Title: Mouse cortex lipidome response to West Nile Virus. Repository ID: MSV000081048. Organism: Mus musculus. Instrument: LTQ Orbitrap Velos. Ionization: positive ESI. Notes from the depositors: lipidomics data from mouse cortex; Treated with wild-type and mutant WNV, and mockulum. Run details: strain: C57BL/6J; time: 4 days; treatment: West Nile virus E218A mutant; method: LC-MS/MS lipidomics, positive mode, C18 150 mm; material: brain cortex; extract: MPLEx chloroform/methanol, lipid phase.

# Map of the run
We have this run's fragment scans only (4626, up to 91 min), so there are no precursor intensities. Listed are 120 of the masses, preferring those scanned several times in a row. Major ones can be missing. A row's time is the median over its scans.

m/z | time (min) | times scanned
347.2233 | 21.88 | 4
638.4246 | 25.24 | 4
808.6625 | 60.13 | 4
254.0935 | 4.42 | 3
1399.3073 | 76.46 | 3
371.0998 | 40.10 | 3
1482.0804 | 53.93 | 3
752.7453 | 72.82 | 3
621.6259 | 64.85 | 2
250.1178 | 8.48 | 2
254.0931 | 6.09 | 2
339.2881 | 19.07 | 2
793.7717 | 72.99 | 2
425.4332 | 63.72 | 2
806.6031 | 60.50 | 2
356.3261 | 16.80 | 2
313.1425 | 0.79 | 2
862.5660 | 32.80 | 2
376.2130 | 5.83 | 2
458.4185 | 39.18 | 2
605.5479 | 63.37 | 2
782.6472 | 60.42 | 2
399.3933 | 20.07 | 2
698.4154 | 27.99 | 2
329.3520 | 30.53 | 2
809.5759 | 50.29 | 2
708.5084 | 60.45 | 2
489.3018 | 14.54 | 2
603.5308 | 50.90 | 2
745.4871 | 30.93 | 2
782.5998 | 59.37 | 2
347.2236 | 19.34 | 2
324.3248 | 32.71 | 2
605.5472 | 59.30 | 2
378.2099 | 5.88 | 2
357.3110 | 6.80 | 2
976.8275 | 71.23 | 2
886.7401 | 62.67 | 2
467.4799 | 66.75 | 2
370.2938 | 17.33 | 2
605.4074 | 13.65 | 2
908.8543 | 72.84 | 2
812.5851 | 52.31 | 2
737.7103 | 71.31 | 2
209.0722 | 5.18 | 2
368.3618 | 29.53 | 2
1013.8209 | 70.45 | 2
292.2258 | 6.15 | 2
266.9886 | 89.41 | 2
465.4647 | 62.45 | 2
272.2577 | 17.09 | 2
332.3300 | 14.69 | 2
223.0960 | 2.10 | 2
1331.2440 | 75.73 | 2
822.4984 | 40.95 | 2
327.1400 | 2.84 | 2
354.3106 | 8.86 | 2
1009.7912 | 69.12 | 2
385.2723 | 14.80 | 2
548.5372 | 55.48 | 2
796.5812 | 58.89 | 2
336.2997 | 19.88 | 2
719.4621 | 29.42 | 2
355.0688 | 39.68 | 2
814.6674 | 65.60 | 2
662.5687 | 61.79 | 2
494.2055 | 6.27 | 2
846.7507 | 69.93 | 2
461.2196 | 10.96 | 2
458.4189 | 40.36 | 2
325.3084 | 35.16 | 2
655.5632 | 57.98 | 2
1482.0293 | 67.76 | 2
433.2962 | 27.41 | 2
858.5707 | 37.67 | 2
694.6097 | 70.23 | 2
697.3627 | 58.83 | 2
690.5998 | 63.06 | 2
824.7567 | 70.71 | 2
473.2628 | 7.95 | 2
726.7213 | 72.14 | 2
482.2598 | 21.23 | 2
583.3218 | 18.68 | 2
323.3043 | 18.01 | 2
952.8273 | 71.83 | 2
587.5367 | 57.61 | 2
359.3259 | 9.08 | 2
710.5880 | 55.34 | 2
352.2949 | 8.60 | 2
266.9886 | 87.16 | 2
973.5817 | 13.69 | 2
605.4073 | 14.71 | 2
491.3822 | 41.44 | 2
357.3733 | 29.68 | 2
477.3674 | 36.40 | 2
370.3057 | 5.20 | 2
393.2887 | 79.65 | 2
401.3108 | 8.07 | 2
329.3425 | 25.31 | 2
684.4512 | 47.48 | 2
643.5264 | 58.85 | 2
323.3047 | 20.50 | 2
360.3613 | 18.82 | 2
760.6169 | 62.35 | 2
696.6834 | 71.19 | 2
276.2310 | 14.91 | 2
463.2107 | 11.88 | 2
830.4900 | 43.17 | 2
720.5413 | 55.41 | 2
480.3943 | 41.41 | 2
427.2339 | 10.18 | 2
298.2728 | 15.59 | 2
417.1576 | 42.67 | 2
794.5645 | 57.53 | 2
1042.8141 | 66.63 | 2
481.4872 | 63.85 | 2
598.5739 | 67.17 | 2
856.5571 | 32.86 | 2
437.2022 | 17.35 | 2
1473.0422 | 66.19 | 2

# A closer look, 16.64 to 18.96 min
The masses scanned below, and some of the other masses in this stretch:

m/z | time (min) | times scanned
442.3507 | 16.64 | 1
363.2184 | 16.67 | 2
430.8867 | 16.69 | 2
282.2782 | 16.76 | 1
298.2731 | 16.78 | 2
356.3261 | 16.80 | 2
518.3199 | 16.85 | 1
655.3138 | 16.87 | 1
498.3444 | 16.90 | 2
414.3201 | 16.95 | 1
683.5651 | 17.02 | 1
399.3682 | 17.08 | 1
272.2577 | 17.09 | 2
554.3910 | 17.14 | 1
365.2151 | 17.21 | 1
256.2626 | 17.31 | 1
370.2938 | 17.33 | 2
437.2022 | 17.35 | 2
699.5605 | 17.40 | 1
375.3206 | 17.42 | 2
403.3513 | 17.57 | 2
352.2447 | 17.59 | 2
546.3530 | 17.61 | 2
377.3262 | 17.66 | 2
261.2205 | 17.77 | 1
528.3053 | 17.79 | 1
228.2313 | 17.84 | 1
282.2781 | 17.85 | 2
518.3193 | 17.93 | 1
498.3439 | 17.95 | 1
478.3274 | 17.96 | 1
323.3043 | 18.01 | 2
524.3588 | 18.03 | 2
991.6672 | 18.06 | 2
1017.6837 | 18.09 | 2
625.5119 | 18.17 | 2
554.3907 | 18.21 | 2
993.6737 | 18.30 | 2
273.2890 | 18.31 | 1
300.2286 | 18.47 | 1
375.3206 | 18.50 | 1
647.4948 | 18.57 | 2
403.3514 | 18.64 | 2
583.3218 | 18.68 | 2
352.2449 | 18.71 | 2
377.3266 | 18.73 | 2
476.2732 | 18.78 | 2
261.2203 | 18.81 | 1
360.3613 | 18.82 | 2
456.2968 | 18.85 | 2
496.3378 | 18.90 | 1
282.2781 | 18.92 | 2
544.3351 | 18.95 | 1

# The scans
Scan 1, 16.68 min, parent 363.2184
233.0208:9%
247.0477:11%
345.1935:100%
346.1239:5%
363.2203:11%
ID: Composition C21H32ClN2O+; not identified further. A better scan would help confirm this. Some main peaks are unassigned, so the spectrum may be mixed.

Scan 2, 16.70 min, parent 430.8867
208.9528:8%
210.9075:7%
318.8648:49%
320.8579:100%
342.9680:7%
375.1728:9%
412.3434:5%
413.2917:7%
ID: Reads as inorganic or metal-containing ion. A better scan would help confirm this.

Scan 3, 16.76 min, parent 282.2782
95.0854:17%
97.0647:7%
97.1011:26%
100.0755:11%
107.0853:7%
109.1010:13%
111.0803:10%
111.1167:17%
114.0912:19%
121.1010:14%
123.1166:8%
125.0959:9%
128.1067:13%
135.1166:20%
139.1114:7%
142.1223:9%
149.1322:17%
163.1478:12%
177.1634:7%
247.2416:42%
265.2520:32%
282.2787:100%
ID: A weak lead: FA 18:1 amide, C18H35NO, [M+H]+.
Annotated peaks:
  m/z 282.2787 precursor
  m/z 265.2520 C18H33O+ loss of NH3
  m/z 247.2416 C18H31+ loss of H2O + NH3
  m/z 149.1322 C11H17+
  m/z 142.1223 C8H16NO+
  m/z 139.1114 C9H15O+
  m/z 135.1166 C10H15+
  m/z 128.1067 C7H14NO+
  m/z 125.0959 C8H13O+
  m/z 123.1166 C9H15+
  m/z 121.1010 C9H13+
  m/z 114.0912 C6H12NO+
  m/z 111.1167 C8H15+
  m/z 111.0803 C7H11O+
  m/z 109.1010 C8H13+
  m/z 107.0853 C8H11+
  m/z 100.0755 C5H10NO+
  m/z 97.1011 C7H13+
  m/z 97.0647 C6H9O+
  m/z 95.0854 C7H11+

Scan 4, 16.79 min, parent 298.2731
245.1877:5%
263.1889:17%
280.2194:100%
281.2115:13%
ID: Composition C18H36NO2+; not identified further. Some main peaks are unassigned, so the spectrum may be mixed.

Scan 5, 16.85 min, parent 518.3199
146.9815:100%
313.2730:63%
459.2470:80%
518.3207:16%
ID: A weak lead: LPC 16:0, C24H50NO7P, [M+Na]+.
Annotated peaks:
  m/z 518.3207 precursor
  m/z 459.2470 C21H41NaO7P+ loss of C3H9N
  m/z 313.2730 C19H37O3+
  m/z 146.9815 C2H5NaO4P+

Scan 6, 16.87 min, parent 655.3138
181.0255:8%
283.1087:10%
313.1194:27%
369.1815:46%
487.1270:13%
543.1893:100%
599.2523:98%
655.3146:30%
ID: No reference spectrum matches. Candidate ion formulas, none certain: C40H44N2NaO5+, score 0.22. Losses from the precursor: C4H8 to 599.2523.

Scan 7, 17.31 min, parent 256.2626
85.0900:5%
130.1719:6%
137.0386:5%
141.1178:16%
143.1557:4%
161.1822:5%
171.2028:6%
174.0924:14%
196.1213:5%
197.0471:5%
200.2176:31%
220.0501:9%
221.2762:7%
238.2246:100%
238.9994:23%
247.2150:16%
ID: Best ion formula, uncertain: C16H34NO+. A better scan would help confirm this.

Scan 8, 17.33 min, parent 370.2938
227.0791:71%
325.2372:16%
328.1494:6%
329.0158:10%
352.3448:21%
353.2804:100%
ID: Composition C21H40NO4+; not identified further. A better scan would help confirm this. Some main peaks are unassigned, so the spectrum may be mixed.

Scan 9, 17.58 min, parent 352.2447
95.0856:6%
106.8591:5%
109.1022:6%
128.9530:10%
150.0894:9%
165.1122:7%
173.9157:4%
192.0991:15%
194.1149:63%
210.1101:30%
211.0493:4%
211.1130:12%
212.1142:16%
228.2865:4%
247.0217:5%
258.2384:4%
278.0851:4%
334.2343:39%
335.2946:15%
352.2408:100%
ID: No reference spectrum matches. No confident formula. Losses from the precursor: H2O to 334.2343. Fragments with one fitting formula: 95.0856 C7H11+.

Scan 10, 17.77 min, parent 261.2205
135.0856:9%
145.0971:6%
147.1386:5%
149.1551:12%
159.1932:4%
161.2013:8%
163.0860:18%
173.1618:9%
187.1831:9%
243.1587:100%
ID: Composition C18H29O+; not identified further. A better scan would help confirm this. Some main peaks are unassigned, so the spectrum may be mixed.

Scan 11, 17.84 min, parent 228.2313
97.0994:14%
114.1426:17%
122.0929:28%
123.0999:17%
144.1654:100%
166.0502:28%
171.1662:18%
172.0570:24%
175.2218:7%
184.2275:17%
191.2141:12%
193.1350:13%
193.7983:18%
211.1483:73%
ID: Best ion formula, uncertain: C14H30NO+. A better scan would help confirm this.

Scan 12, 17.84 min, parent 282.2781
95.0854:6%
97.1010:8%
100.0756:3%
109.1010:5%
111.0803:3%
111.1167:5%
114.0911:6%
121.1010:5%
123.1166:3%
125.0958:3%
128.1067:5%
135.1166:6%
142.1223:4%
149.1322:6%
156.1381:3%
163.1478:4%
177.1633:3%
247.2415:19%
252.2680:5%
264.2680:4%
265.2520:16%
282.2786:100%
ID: A weak lead: FA 18:1 amide, C18H35NO, [M+H]+.
Annotated peaks:
  m/z 282.2786 precursor
  m/z 265.2520 C18H33O+ loss of NH3
  m/z 264.2680 C18H34N+ loss of H2O
  m/z 252.2680 C17H34N+ loss of CH2O
  m/z 247.2415 C18H31+ loss of H2O + NH3
  m/z 156.1381 C9H18NO+
  m/z 149.1322 C11H17+
  m/z 142.1223 C8H16NO+
  m/z 135.1166 C10H15+
  m/z 128.1067 C7H14NO+
  m/z 125.0958 C8H13O+
  m/z 123.1166 C9H15+
  m/z 121.1010 C9H13+
  m/z 114.0911 C6H12NO+
  m/z 111.1167 C8H15+
  m/z 111.0803 C7H11O+
  m/z 109.1010 C8H13+
  m/z 100.0756 C5H10NO+
  m/z 97.1010 C7H13+
  m/z 95.0854 C7H11+

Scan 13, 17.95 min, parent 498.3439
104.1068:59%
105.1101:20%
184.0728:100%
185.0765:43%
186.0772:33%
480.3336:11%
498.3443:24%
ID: Best ion formula, uncertain: C24H51NO7P+. The selected precursor is its M+2 isotope peak.

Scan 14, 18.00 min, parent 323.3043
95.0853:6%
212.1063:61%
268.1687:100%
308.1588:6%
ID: Best ion formula, uncertain: C20H39N2O+. Another ion of the same compound would help confirm this. Some main peaks are unassigned, so the spectrum may be mixed.

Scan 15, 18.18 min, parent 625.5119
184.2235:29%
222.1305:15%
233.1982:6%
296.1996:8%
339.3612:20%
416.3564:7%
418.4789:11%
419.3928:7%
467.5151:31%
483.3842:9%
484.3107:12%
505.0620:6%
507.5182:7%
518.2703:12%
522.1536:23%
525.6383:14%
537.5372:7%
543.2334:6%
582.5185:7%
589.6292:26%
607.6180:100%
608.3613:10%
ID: Best ion formula, uncertain: C36H69N2O6+. Another ion of the same compound would help confirm this. Some main peaks are unassigned, so the spectrum may be mixed.

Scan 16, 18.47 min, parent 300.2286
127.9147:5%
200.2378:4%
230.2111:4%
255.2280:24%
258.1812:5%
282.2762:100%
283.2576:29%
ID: Composition C18H31NNaO+; not identified further. Another ion of the same compound would help confirm this.

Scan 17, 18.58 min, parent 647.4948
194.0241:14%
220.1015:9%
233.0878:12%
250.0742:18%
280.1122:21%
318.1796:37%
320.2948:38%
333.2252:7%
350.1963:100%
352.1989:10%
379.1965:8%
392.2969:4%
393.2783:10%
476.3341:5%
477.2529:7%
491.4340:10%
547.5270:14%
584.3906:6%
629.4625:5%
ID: C36H68N2NaO6+; most likely C36H68N2O6 as [M+Na]+. No structure assigned. A better scan would help confirm this.
Annotated peaks:
  m/z 491.4340 C34H55N2+
  m/z 476.3341 C26H47NNaO5+
  m/z 350.1963 C19H28NO5+
  m/z 333.2252 C17H33O6+
  m/z 320.2948 C21H38NO+
  m/z 318.1796 C17H27NaO4+•

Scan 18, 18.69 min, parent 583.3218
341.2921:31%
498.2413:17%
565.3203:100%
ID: Best ion formula, uncertain: C32H48NaO8+. Some main peaks are unassigned, so the spectrum may be mixed.

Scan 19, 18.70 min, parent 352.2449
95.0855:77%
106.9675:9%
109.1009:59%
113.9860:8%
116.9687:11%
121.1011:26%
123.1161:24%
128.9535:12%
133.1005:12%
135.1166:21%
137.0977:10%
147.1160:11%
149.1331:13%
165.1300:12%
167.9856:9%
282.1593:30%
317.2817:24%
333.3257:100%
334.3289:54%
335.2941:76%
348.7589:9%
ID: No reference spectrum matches. No confident formula. Fragments with one fitting formula: 147.1160 C11H15+, 135.1166 C10H15+, 133.1005 C10H13+, 123.1161 C9H15+, 121.1011 C9H13+, 109.1009 C8H13+, 95.0855 C7H11+.

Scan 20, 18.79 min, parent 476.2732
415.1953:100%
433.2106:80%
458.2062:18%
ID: Composition C21H44NNaO7P+; not identified further. A better scan would help confirm this. Some main peaks are unassigned, so the spectrum may be mixed.

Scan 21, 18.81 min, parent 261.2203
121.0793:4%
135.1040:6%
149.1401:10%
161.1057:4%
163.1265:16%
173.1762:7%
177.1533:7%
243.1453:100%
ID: Composition C18H29O+; not identified further. A better scan would help confirm this. Some main peaks are unassigned, so the spectrum may be mixed.

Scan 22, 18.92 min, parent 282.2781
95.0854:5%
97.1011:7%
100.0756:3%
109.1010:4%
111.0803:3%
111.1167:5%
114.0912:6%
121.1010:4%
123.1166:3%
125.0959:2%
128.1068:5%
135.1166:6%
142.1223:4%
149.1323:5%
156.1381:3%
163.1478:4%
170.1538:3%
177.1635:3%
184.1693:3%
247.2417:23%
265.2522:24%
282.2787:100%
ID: A weak lead: FA 18:1 amide, C18H35NO, [M+H]+.
Annotated peaks:
  m/z 282.2787 precursor
  m/z 265.2522 C18H33O+ loss of NH3
  m/z 247.2417 C18H31+ loss of H2O + NH3
  m/z 184.1693 C11H22NO+ loss of C7H14
  m/z 170.1538 C10H20NO+
  m/z 156.1381 C9H18NO+
  m/z 149.1323 C11H17+
  m/z 142.1223 C8H16NO+
  m/z 135.1166 C10H15+
  m/z 128.1068 C7H14NO+
  m/z 125.0959 C8H13O+
  m/z 123.1166 C9H15+
  m/z 121.1010 C9H13+
  m/z 114.0912 C6H12NO+
  m/z 111.1167 C8H15+
  m/z 111.0803 C7H11O+
  m/z 109.1010 C8H13+
  m/z 100.0756 C5H10NO+
  m/z 97.1011 C7H13+
  m/z 95.0854 C7H11+

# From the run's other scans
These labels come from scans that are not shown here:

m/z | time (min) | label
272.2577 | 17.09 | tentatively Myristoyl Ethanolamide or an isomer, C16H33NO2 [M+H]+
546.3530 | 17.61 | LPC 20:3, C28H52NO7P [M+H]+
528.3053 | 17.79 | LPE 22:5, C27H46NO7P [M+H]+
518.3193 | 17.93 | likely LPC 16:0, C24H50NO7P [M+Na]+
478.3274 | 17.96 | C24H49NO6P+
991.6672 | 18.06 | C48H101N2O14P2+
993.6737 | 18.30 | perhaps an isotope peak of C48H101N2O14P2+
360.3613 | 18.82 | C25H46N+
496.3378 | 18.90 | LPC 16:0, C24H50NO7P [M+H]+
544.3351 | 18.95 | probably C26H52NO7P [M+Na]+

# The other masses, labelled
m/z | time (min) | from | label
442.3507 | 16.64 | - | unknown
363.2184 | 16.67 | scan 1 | probably C21H32ClN2O+ (the spectrum may be mixed)
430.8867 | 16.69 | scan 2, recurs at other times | probably an inorganic or metal-containing ion (perhaps background, or a peak's tail)
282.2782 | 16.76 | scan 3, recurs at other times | tentatively FA 18:1 amide, C18H35NO [M+H]+, usually a lab contaminant (perhaps background, or a peak's tail)
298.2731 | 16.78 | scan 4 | probably C18H36NO2+ (the spectrum may be mixed)
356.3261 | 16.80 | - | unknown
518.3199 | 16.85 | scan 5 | tentatively LPC 16:0, C24H50NO7P [M+Na]+
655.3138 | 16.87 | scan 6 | unknown
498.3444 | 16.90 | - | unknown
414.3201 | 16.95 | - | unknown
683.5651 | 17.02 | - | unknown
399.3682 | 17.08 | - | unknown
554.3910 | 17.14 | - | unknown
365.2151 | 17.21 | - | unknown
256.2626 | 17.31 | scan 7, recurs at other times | tentatively C16H34NO+ (perhaps background, or a peak's tail)
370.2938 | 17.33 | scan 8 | probably C21H40NO4+ (the spectrum may be mixed)
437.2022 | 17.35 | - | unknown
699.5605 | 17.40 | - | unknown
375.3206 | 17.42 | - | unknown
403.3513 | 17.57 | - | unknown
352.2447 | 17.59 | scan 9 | unknown
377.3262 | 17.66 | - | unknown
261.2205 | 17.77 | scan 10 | probably C18H29O+ (the spectrum may be mixed)
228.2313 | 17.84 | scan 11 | tentatively C14H30NO+
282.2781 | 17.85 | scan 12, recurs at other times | tentatively FA 18:1 amide, C18H35NO [M+H]+, usually a lab contaminant (perhaps background, or a peak's tail)
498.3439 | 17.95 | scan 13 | perhaps an isotope peak of C24H51NO7P+
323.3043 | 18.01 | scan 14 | tentatively C20H39N2O+ (the spectrum may be mixed)
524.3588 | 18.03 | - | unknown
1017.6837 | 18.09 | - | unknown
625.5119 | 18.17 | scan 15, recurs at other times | tentatively C36H69N2O6+ (the spectrum may be mixed) (perhaps background, or a peak's tail)
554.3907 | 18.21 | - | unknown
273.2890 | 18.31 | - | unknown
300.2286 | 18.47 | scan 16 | probably C18H31NNaO+
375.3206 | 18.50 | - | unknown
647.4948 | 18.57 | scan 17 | probably C36H68N2O6 [M+Na]+
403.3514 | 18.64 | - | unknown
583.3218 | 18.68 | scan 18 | tentatively C32H48NaO8+ (the spectrum may be mixed)
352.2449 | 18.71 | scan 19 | unknown
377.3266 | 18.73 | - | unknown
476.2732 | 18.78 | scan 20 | probably C21H44NNaO7P+ (the spectrum may be mixed)
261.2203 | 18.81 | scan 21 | probably C18H29O+ (the spectrum may be mixed)
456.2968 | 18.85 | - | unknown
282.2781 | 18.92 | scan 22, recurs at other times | tentatively FA 18:1 amide, C18H35NO [M+H]+, usually a lab contaminant (perhaps background, or a peak's tail)